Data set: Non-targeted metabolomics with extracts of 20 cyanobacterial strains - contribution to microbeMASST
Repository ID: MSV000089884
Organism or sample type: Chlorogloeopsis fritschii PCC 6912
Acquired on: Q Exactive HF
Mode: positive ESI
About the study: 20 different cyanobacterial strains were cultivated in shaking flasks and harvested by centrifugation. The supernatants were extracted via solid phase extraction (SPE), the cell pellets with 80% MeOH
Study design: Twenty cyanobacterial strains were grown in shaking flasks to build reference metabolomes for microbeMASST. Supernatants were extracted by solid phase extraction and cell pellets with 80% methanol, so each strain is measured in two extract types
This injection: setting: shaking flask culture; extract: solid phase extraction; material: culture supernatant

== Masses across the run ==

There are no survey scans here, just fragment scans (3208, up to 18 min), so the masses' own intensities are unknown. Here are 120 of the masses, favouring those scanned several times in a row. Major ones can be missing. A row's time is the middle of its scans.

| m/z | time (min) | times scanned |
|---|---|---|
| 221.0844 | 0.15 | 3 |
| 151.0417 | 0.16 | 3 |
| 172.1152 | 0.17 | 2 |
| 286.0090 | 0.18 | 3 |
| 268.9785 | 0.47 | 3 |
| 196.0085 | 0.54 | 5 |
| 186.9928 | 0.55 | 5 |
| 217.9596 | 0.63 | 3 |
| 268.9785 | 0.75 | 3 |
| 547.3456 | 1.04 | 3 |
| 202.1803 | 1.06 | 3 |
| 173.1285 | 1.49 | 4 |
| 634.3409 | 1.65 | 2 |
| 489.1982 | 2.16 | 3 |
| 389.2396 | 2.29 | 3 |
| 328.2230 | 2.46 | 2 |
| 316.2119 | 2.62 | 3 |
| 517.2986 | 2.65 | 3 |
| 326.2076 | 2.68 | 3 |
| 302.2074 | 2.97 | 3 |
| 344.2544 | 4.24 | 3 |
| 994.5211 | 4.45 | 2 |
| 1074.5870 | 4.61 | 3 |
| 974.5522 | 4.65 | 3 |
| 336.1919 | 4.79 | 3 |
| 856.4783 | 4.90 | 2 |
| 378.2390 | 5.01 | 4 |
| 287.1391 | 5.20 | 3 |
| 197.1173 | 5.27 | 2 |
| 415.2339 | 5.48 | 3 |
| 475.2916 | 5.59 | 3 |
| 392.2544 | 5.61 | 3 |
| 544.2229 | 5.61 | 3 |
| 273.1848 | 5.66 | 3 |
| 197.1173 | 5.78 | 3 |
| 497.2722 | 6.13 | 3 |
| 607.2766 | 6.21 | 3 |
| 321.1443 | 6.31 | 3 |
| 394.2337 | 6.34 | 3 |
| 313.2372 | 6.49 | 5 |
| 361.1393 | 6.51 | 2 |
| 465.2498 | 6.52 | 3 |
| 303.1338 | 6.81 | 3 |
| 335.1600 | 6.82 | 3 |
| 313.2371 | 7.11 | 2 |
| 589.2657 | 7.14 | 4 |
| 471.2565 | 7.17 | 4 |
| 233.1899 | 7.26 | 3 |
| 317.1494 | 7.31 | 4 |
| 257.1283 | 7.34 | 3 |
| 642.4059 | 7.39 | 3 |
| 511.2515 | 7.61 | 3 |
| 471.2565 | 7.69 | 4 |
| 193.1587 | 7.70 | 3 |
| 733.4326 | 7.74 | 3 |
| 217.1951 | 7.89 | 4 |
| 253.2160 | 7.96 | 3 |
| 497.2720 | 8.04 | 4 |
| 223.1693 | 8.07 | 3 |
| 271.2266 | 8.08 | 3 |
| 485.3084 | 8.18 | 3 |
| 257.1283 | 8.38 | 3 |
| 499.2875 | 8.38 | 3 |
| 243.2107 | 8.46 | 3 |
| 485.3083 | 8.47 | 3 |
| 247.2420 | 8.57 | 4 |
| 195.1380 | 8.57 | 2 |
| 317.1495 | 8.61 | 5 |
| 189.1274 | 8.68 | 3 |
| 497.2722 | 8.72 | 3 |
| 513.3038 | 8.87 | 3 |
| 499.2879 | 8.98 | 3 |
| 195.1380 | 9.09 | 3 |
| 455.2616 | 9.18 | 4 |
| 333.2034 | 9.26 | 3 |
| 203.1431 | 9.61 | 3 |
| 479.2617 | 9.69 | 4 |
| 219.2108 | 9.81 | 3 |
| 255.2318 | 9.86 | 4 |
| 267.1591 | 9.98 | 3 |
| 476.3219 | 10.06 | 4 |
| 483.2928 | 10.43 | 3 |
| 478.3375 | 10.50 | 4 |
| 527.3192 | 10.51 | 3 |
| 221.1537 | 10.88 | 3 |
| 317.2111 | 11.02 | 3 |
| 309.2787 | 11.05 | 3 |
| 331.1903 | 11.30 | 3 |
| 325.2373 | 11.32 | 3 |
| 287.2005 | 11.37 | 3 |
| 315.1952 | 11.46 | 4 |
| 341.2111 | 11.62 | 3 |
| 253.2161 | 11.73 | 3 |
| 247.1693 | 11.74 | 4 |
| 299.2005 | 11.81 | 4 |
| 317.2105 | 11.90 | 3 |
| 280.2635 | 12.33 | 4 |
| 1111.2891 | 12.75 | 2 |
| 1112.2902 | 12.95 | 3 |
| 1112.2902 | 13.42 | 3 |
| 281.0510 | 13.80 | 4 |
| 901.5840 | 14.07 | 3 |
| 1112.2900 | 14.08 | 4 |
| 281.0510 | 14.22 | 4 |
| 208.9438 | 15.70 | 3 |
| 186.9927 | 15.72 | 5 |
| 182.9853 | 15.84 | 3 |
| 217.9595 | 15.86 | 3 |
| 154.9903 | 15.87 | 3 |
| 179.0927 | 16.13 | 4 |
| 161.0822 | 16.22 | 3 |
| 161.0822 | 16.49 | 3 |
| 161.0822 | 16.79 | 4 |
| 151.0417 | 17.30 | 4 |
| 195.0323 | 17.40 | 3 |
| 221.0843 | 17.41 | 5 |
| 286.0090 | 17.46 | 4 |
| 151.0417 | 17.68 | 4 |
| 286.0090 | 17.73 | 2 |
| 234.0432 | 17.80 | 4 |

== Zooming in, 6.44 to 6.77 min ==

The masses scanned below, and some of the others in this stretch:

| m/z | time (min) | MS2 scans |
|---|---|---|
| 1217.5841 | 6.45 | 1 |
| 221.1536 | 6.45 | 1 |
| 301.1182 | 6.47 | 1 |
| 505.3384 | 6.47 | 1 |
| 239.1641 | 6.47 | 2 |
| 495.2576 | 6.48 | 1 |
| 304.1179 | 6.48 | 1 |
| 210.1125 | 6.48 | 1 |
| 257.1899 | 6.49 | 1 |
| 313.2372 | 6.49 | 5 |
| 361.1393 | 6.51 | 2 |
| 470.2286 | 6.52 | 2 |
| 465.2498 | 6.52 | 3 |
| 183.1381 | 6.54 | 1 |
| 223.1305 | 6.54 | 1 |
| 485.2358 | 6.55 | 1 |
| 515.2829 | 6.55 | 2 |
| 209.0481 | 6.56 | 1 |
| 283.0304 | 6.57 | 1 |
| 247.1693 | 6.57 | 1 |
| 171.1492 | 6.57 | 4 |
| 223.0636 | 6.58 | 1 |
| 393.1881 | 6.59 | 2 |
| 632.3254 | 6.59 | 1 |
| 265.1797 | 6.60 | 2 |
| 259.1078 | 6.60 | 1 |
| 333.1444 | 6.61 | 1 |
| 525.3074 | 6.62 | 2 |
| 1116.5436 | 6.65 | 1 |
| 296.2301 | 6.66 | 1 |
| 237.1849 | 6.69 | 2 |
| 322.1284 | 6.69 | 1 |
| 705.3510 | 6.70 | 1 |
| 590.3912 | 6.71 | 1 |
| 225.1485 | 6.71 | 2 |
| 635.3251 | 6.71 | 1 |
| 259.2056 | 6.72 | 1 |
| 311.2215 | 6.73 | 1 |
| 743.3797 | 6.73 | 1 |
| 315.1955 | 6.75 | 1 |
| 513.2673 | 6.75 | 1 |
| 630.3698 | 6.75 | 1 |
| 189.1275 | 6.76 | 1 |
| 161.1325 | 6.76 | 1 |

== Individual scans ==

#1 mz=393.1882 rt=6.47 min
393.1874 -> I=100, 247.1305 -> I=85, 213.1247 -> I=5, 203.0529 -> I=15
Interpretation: Tentative composition C19H30NaO7+.
Fragment ions:
- 203.0529 = C6H12NaO6+ (loss of C13H18O)
- 213.1247 = C13H18NaO+ (loss of C6H12O6)
- 247.1305 = C13H20NaO3+ (loss of C6H10O4)
- 393.1874 = C19H30NaO7+ precursor

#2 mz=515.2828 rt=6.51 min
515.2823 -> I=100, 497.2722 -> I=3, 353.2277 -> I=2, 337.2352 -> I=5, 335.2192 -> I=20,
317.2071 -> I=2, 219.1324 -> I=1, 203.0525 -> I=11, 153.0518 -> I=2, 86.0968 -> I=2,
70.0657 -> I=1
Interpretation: Ion C24H44NaO10+, likely [M+Na]+ of C24H44O10; structure open.
Fragment ions:
- 153.0518 = C6H10NaO3+
- 203.0525 = C6H12NaO6+
- 335.2192 = C18H32NaO4+ (loss of C6H12O6)
- 337.2352 = C18H34NaO4+ (loss of C6H10O6)
- 497.2722 = C24H42NaO9+ (loss of H2O)
- 515.2823 = C24H44NaO10+ precursor

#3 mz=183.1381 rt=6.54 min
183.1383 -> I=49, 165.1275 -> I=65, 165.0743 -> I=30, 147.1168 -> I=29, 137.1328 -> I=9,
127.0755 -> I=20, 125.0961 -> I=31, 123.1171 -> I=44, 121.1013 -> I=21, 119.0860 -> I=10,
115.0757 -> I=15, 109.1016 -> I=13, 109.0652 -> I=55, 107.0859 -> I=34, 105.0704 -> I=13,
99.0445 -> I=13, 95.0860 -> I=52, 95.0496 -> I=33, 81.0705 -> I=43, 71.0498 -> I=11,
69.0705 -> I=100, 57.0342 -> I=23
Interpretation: Ion formula C11H19O2+; adduct and structure open. This ion alone may not settle the call.
Fragment ions:
- 57.0342 = C3H5O+ (loss of C8H14O)
- 69.0705 = C5H9+ (loss of C6H10O2)
- 71.0498 = C4H7O+ (loss of C7H12O)
- 81.0705 = C6H9+ (loss of C5H10O2)
- 95.0496 = C6H7O+ (loss of C5H12O)
- 95.0860 = C7H11+ (loss of C4H8O2)
- 99.0445 = C5H7O2+ (loss of C6H12)
- 105.0704 = C8H9+
- 107.0859 = C8H11+ (loss of C3H8O2)
- 109.0652 = C7H9O+ (loss of C4H10O)
- 109.1016 = C8H13+ (loss of C3H6O2)
- 115.0757 = C6H11O2+ (loss of C5H8)
- 119.0860 = C9H11+
- 121.1013 = C9H13+ (loss of C2H6O2)
- 123.1171 = C9H15+ (loss of C2H4O2)
- 125.0961 = C8H13O+ (loss of C3H6O)
- 127.0755 = C7H11O2+ (loss of C4H8)
- 137.1328 = C10H17+ (loss of CH2O2)
- 147.1168 = C11H15+ (loss of 2 H2O)
- 165.1275 = C11H17O+ (loss of H2O)
- 183.1383 = C11H19O2+ precursor

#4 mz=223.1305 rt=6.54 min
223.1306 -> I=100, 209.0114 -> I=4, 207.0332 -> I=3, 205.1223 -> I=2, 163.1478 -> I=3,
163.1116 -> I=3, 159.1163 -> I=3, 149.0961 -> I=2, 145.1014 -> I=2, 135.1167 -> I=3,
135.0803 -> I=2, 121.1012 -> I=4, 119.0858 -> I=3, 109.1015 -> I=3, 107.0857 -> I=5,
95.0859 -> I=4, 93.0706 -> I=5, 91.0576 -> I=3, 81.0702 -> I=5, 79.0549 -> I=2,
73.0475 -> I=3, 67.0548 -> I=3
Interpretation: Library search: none. Formula: undetermined. Low-mass fragments fit 149.0961 C10H13O+, 109.1015 C8H13+, 95.0859 C7H11+, 81.0702 C6H9+, 67.0548 C5H7+.

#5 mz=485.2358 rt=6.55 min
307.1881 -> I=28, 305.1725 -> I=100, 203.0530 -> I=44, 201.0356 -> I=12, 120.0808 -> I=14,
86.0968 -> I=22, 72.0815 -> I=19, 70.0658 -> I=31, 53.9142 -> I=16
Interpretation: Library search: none. Formula: undetermined. Losses from the precursor: C6H12O6 to 305.1725. Low-mass fragments fit 120.0808 C8H10N+, 86.0968 C5H12N+, 70.0658 C4H8N+.

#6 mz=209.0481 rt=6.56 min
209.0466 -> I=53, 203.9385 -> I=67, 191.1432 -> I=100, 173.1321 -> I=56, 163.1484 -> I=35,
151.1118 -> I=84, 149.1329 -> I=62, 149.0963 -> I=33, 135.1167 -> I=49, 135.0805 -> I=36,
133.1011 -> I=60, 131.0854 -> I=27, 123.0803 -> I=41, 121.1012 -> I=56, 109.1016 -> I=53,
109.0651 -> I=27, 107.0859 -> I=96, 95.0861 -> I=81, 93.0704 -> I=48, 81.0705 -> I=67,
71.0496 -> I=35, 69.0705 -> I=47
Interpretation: Reads as inorganic or metal-containing ion. This scan alone may not settle the call.

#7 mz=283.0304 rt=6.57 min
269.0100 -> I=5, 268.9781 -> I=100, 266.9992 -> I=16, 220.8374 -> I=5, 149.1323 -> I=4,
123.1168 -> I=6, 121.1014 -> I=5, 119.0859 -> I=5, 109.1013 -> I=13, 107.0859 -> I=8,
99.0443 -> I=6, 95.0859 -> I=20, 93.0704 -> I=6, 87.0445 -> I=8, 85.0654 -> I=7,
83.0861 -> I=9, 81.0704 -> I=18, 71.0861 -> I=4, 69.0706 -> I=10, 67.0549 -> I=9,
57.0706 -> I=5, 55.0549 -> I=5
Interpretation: Reads as inorganic or metal-containing ion. This scan alone may not settle the call.

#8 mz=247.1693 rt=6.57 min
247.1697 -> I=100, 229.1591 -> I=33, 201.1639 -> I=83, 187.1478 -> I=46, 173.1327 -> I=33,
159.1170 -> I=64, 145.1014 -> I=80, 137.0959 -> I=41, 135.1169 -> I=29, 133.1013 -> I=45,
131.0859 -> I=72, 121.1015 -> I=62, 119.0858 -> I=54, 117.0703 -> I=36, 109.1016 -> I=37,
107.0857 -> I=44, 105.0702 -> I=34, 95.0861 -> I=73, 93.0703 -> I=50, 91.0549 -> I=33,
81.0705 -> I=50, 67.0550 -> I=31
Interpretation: Ion formula C16H23O2+; adduct and structure open.
Fragment ions:
- 67.0550 = C5H7+ (loss of C11H16O2)
- 81.0705 = C6H9+ (loss of C10H14O2)
- 91.0549 = C7H7+ (loss of C9H16O2)
- 93.0703 = C7H9+ (loss of C9H14O2)
- 95.0861 = C7H11+ (loss of C9H12O2)
- 105.0702 = C8H9+ (loss of C8H14O2)
- 107.0857 = C8H11+ (loss of C8H12O2)
- 109.1016 = C8H13+ (loss of C8H10O2)
- 117.0703 = C9H9+ (loss of C7H14O2)
- 119.0858 = C9H11+ (loss of C7H12O2)
- 121.1015 = C9H13+ (loss of C7H10O2)
- 131.0859 = C10H11+ (loss of C6H12O2)
- 133.1013 = C10H13+ (loss of C6H10O2)
- 135.1169 = C10H15+ (loss of C6H8O2)
- 137.0959 = C9H13O+ (loss of C7H10O)
- 145.1014 = C11H13+ (loss of C5H10O2)
- 159.1170 = C12H15+ (loss of C4H8O2)
- 173.1327 = C13H17+ (loss of C3H6O2)
- 187.1478 = C14H19+ (loss of C2H4O2)
- 201.1639 = C15H21+ (loss of CH2O2)
- 229.1591 = C16H21O+ (loss of H2O)
- 247.1697 = C16H23O2+ precursor

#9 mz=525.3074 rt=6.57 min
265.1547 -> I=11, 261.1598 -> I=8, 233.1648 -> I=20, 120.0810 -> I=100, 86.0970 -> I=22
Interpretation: Ion formula C29H41N4O5+; adduct and structure open.
Fragment ions:
- 86.0970 = C5H12N+
- 120.0810 = C8H10N+
- 233.1648 = C14H21N2O+
- 261.1598 = C15H21N2O2+
- 265.1547 = C14H21N2O3+

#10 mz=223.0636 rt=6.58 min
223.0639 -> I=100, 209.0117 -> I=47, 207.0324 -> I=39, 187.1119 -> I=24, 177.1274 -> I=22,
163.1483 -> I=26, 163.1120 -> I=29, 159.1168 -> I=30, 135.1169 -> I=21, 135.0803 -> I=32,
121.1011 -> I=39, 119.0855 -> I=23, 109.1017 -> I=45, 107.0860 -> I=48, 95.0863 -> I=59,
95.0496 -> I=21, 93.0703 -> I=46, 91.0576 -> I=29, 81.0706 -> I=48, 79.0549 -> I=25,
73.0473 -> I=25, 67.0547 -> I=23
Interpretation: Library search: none. Formula: undetermined. Low-mass fragments fit 119.0855 C9H11+, 107.0860 C8H11+, 95.0496 C6H7O+, 93.0703 C7H9+, 79.0549 C6H7+, 67.0547 C5H7+.

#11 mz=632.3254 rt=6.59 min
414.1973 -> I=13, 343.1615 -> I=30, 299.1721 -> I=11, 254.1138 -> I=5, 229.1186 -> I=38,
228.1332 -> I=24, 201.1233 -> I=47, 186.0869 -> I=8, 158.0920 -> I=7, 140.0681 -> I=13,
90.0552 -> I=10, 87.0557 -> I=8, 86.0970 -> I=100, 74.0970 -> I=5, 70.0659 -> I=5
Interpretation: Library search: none. Formula: undetermined. Low-mass fragments fit 90.0552 C3H8NO2+, 87.0557 C3H7N2O+, 86.0970 C5H12N+, 74.0970 C4H12N+.

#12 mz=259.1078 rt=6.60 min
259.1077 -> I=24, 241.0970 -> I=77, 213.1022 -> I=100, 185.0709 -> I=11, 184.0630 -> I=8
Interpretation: Ion C14H15N2O3+, likely [M+H]+ of C14H14N2O3; structure open.
Fragment ions:
- 185.0709 = C11H9N2O+ (loss of C3H6O2)
- 213.1022 = C13H13N2O+ (loss of CH2O2)
- 241.0970 = C14H13N2O2+ (loss of H2O)
- 259.1077 = C14H15N2O3+ precursor

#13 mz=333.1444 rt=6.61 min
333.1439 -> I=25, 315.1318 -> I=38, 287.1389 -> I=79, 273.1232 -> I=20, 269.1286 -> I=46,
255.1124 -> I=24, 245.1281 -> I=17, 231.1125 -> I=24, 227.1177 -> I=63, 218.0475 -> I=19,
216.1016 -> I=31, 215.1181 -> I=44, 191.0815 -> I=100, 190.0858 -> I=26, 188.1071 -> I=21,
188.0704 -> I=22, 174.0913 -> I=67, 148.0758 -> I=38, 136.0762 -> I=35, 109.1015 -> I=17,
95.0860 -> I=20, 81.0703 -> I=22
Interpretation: Ion C17H21N2O5+, likely [M+H]+ of C17H20N2O5; structure open.
Fragment ions:
- 81.0703 = C6H9+
- 95.0860 = C7H11+
- 109.1015 = C8H13+
- 136.0762 = C8H10NO+ (loss of C9H11NO4)
- 148.0758 = C9H10NO+ (loss of C8H11NO4)
- 174.0913 = C11H12NO+ (loss of C6H9NO4)
- 188.0704 = C11H10NO2+ (loss of C6H11NO3)
- 188.1071 = C12H14NO+ (loss of C5H7NO4)
- 190.0858 = C11H12NO2+ (loss of C6H9NO3)
- 191.0815 = C10H11N2O2+ (loss of C7H10O3)
- 215.1181 = C13H15N2O+ (loss of C4H6O4)
- 216.1016 = C13H14NO2+ (loss of C4H7NO3)
- 227.1177 = C14H15N2O+ (loss of C3H6O4)
- 231.1125 = C13H15N2O2+ (loss of C4H6O3)
- 269.1286 = C16H17N2O2+ (loss of CH2O2 + H2O)
- 273.1232 = C15H17N2O3+ (loss of C2H4O2)
- 287.1389 = C16H19N2O3+ (loss of CH2O2)
- 333.1439 = C17H21N2O5+ precursor

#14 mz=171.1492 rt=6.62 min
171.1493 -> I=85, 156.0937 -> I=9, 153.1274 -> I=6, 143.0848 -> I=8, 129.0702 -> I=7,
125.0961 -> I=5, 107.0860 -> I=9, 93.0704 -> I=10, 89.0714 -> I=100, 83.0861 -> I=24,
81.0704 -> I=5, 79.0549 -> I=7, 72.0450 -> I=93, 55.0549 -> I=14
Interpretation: Ion C9H19N2O+, likely [M+H]+ of C9H18N2O; structure open.
Possible structures for C9H18N2O [M+H]+ (probability):
- 3-Cyclohexyl-1,1-dimethylurea, CN(C)C(=O)NC1CCCCC1: 48%
- other: 52%
Fragment ions:
- 55.0549 = C4H7+ (loss of C5H12N2O)
- 72.0450 = C3H6NO+ (loss of C6H13N)
- 79.0549 = C6H7+
- 81.0704 = C6H9+ (loss of C3H10N2O)
- 83.0861 = C6H11+ (loss of C3H8N2O)
- 89.0714 = C3H9N2O+ (loss of C6H10)
- 93.0704 = C7H9+
- 107.0860 = C8H11+
- 125.0961 = C8H13O+ (loss of CH6N2)
- 171.1493 = C9H19N2O+ precursor

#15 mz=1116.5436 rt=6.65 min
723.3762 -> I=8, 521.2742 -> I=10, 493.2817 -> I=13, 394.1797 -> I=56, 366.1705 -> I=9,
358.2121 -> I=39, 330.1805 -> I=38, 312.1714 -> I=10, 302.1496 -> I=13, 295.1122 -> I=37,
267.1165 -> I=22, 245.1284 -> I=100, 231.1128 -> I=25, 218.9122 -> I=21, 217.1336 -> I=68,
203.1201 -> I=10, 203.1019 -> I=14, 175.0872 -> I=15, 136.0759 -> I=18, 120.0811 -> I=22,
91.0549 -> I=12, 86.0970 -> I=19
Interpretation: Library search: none. Formula: undetermined. Low-mass fragments fit 136.0759 C8H10NO+, 120.0811 C8H10N+, 91.0549 C7H7+, 86.0970 C5H12N+.

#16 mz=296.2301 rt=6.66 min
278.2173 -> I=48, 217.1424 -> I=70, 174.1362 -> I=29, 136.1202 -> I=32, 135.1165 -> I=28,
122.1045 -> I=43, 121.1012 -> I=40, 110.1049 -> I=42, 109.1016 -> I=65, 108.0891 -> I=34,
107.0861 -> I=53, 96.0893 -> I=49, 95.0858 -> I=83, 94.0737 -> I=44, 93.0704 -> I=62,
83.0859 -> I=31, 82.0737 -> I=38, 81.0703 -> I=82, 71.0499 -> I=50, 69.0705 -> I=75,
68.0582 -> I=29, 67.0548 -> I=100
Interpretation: Ion formula C18H31O3+; adduct and structure open. What was isolated is the M+1 isotope of that ion.

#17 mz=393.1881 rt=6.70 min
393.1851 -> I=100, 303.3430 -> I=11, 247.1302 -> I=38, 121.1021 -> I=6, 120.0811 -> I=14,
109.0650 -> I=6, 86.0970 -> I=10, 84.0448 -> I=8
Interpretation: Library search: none. Formula: undetermined. Losses from the precursor: C6H10O4 to 247.1302. Low-mass fragments fit 120.0811 C8H10N+, 109.0650 C7H9O+, 86.0970 C5H12N+, 84.0448 C4H6NO+.

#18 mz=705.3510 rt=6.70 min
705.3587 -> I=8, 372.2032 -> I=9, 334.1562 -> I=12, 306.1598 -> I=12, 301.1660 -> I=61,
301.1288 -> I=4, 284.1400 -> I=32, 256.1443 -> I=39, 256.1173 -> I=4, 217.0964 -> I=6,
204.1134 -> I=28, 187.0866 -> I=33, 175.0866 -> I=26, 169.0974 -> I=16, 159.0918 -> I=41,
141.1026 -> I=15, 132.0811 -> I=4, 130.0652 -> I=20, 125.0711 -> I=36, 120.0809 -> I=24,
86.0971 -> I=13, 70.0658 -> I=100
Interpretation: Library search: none. Formula: undetermined. Low-mass fragments fit 169.0974 C8H13N2O2+, 159.0918 C10H11N2+, 141.1026 C7H13N2O+, 130.0652 C9H8N+, 125.0711 C6H9N2O+, 120.0809 C8H10N+, 86.0971 C5H12N+.

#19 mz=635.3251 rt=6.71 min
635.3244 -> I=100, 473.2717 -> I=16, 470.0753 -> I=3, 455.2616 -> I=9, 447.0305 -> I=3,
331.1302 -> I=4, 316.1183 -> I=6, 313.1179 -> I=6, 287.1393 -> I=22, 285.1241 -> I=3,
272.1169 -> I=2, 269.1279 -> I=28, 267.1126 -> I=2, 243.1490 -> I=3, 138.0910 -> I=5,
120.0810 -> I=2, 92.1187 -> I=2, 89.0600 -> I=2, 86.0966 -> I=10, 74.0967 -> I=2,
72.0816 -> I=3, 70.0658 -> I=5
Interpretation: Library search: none. Formula: undetermined. Low-mass fragments fit 120.0810 C8H10N+, 89.0600 C4H9O2+, 86.0966 C5H12N+, 74.0967 C4H12N+.

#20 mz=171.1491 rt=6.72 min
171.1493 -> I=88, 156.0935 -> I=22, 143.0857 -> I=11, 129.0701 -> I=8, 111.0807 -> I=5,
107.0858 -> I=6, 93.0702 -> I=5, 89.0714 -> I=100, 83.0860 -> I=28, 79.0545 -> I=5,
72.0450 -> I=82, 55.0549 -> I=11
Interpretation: Ion C9H19N2O+, likely [M+H]+ of C9H18N2O; structure open.
Possible structures for C9H18N2O [M+H]+ (probability):
- 3-Cyclohexyl-1,1-dimethylurea, CN(C)C(=O)NC1CCCCC1: 48%
- other: 52%
Fragment ions:
- 55.0549 = C4H7+ (loss of C5H12N2O)
- 72.0450 = C3H6NO+ (loss of C6H13N)
- 79.0545 = C6H7+
- 83.0860 = C6H11+ (loss of C3H8N2O)
- 89.0714 = C3H9N2O+ (loss of C6H10)
- 93.0702 = C7H9+
- 107.0858 = C8H11+
- 111.0807 = C7H11O+ (loss of C2H8N2)
- 171.1493 = C9H19N2O+ precursor

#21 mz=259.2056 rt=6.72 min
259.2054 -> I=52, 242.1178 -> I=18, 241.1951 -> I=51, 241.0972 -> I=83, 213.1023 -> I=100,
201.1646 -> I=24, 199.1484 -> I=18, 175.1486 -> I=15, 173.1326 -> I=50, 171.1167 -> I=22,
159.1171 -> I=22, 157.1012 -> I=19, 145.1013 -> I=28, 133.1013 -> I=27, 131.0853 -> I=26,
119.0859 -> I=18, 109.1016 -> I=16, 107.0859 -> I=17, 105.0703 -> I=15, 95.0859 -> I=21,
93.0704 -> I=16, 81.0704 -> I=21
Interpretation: Ion formula C18H27O+; adduct and structure open.
Fragment ions:
- 81.0704 = C6H9+ (loss of C12H18O)
- 93.0704 = C7H9+ (loss of C11H18O)
- 95.0859 = C7H11+ (loss of C11H16O)
- 105.0703 = C8H9+ (loss of C10H18O)
- 107.0859 = C8H11+ (loss of C10H16O)
- 109.1016 = C8H13+ (loss of C10H14O)
- 119.0859 = C9H11+ (loss of C9H16O)
- 131.0853 = C10H11+ (loss of C8H16O)
- 133.1013 = C10H13+ (loss of C8H14O)
- 145.1013 = C11H13+ (loss of C7H14O)
- 157.1012 = C12H13+ (loss of C6H14O)
- 159.1171 = C12H15+ (loss of C6H12O)
- 171.1167 = C13H15+ (loss of C5H12O)
- 173.1326 = C13H17+ (loss of C5H10O)
- 175.1486 = C13H19+ (loss of C5H8O)
- 199.1484 = C15H19+ (loss of C3H8O)
- 201.1646 = C15H21+ (loss of C3H6O)
- 241.1951 = C18H25+ (loss of H2O)
- 259.2054 = C18H27O+ precursor

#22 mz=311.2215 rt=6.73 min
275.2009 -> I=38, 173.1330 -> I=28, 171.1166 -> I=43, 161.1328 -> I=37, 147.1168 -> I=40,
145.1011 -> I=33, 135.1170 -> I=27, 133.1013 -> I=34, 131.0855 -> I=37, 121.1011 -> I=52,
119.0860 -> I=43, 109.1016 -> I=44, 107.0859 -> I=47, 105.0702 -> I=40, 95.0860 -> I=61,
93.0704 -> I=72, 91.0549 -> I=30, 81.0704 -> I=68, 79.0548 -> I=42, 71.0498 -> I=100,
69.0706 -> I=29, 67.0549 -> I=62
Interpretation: Ion formula C18H31O4+; adduct and structure open. Likely class: Fatty Acyls.
Fragment ions:
- 67.0549 = C5H7+
- 69.0706 = C5H9+
- 71.0498 = C4H7O+
- 79.0548 = C6H7+
- 81.0704 = C6H9+
- 91.0549 = C7H7+
- 93.0704 = C7H9+
- 95.0860 = C7H11+
- 105.0702 = C8H9+
- 107.0859 = C8H11+
- 109.1016 = C8H13+
- 119.0860 = C9H11+ (loss of C9H20O4)
- 121.1011 = C9H13+ (loss of C9H18O4)
- 131.0855 = C10H11+
- 133.1013 = C10H13+ (loss of C8H18O4)
- 135.1170 = C10H15+ (loss of C8H16O4)
- 145.1011 = C11H13+
- 147.1168 = C11H15+ (loss of C7H16O4)
- 161.1328 = C12H17+ (loss of C6H14O4)
- 171.1166 = C13H15+
- 275.2009 = C18H27O2+ (loss of 2 H2O)

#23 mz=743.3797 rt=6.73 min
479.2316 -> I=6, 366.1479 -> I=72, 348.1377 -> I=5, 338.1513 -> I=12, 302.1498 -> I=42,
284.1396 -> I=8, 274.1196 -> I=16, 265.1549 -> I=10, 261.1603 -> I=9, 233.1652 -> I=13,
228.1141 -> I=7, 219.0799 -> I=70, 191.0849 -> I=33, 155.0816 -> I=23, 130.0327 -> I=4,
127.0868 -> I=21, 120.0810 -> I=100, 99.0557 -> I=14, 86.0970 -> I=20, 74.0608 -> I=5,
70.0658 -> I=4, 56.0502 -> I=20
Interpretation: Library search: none. Formula: undetermined. Low-mass fragments fit 155.0816 C7H11N2O2+, 127.0868 C6H11N2O+, 120.0810 C8H10N+, 99.0557 C4H7N2O+, 86.0970 C5H12N+.

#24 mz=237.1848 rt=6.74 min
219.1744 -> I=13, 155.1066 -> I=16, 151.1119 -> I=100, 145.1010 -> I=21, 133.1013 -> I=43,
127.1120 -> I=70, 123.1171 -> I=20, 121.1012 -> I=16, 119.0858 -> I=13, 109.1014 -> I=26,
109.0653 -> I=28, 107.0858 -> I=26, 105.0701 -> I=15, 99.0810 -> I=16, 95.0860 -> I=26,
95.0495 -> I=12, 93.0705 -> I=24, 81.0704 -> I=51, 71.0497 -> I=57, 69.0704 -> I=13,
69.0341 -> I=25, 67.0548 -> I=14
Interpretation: Ion formula C15H25O2+; adduct and structure open.
Fragment ions:
- 67.0548 = C5H7+ (loss of C10H18O2)
- 69.0341 = C4H5O+ (loss of C11H20O)
- 69.0704 = C5H9+ (loss of C10H16O2)
- 71.0497 = C4H7O+ (loss of C11H18O)
- 81.0704 = C6H9+ (loss of C9H16O2)
- 93.0705 = C7H9+ (loss of C8H16O2)
- 95.0495 = C6H7O+ (loss of C9H18O)
- 95.0860 = C7H11+ (loss of C8H14O2)
- 99.0810 = C6H11O+ (loss of C9H14O)
- 105.0701 = C8H9+ (loss of C7H16O2)
- 107.0858 = C8H11+ (loss of C7H14O2)
- 109.0653 = C7H9O+ (loss of C8H16O)
- 109.1014 = C8H13+ (loss of C7H12O2)
- 119.0858 = C9H11+ (loss of C6H14O2)
- 121.1012 = C9H13+ (loss of C6H12O2)
- 123.1171 = C9H15+ (loss of C6H10O2)
- 127.1120 = C8H15O+ (loss of C7H10O)
- 133.1013 = C10H13+ (loss of C5H12O2)
- 151.1119 = C10H15O+ (loss of C5H10O)
- 155.1066 = C9H15O2+ (loss of C6H10)
- 219.1744 = C15H23O+ (loss of H2O)

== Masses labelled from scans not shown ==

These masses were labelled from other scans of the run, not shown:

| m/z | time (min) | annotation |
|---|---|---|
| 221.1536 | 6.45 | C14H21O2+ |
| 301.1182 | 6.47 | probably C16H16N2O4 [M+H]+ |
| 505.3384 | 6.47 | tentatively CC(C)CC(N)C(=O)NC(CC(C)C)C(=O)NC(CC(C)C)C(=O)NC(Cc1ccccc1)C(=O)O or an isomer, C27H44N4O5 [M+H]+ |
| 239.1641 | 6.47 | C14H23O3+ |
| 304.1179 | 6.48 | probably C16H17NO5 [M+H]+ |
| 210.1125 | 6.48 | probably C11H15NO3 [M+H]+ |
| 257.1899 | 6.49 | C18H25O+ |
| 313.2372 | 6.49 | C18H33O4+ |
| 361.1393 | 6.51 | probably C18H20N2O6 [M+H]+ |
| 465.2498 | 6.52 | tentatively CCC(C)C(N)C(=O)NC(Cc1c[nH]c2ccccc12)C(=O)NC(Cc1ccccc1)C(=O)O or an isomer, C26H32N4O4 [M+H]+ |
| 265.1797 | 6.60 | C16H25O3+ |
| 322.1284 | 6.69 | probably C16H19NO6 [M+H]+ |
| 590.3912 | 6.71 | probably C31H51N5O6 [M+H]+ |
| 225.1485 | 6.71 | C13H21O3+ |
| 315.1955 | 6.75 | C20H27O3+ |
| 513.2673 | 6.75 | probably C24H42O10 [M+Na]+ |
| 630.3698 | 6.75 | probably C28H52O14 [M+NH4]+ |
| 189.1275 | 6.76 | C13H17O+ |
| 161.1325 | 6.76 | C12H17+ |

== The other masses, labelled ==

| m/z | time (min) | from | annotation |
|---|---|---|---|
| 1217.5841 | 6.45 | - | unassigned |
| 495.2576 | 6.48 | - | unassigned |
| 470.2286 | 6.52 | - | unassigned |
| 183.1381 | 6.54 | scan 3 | probably C11H19O2+ |
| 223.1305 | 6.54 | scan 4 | unassigned |
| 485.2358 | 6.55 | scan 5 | unassigned |
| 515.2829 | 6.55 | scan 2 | probably C24H44O10 [M+Na]+ |
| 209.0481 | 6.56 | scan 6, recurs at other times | probably an inorganic or metal-containing ion (perhaps background, or a peak's tail) |
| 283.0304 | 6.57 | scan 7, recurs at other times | probably an inorganic or metal-containing ion (perhaps background, or a peak's tail) |
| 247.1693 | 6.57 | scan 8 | C16H23O2+ |
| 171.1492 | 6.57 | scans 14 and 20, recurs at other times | probably C9H18N2O [M+H]+ (perhaps background, or a peak's tail) |
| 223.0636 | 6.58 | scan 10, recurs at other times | unassigned (perhaps background, or a peak's tail) |
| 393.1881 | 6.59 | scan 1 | tentatively C19H30NaO7+ |
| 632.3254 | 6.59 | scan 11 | unassigned |
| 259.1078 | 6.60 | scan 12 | probably C14H14N2O3 [M+H]+ |
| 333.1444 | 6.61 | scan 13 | probably C17H20N2O5 [M+H]+ |
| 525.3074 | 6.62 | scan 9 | C29H41N4O5+ |
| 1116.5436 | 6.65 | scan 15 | unassigned |
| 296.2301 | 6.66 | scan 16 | perhaps an isotope peak of C18H31O3+ |
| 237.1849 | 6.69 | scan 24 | C15H25O2+ |
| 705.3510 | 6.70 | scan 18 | unassigned |
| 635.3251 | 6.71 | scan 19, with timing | probably [M+Na]+ of the molecule that gives 630.3698 (C28H52O14) |
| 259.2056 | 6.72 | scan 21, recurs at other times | C18H27O+ (perhaps background, or a peak's tail) |
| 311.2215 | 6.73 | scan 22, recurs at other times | C18H31O4+ (perhaps background, or a peak's tail) |
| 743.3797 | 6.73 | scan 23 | unassigned |

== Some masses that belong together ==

- At 6.75 min, 2 masses probably come from one molecule, C28H52O14: 630.3698 [M+NH4]+ and 635.3251 [M+Na]+.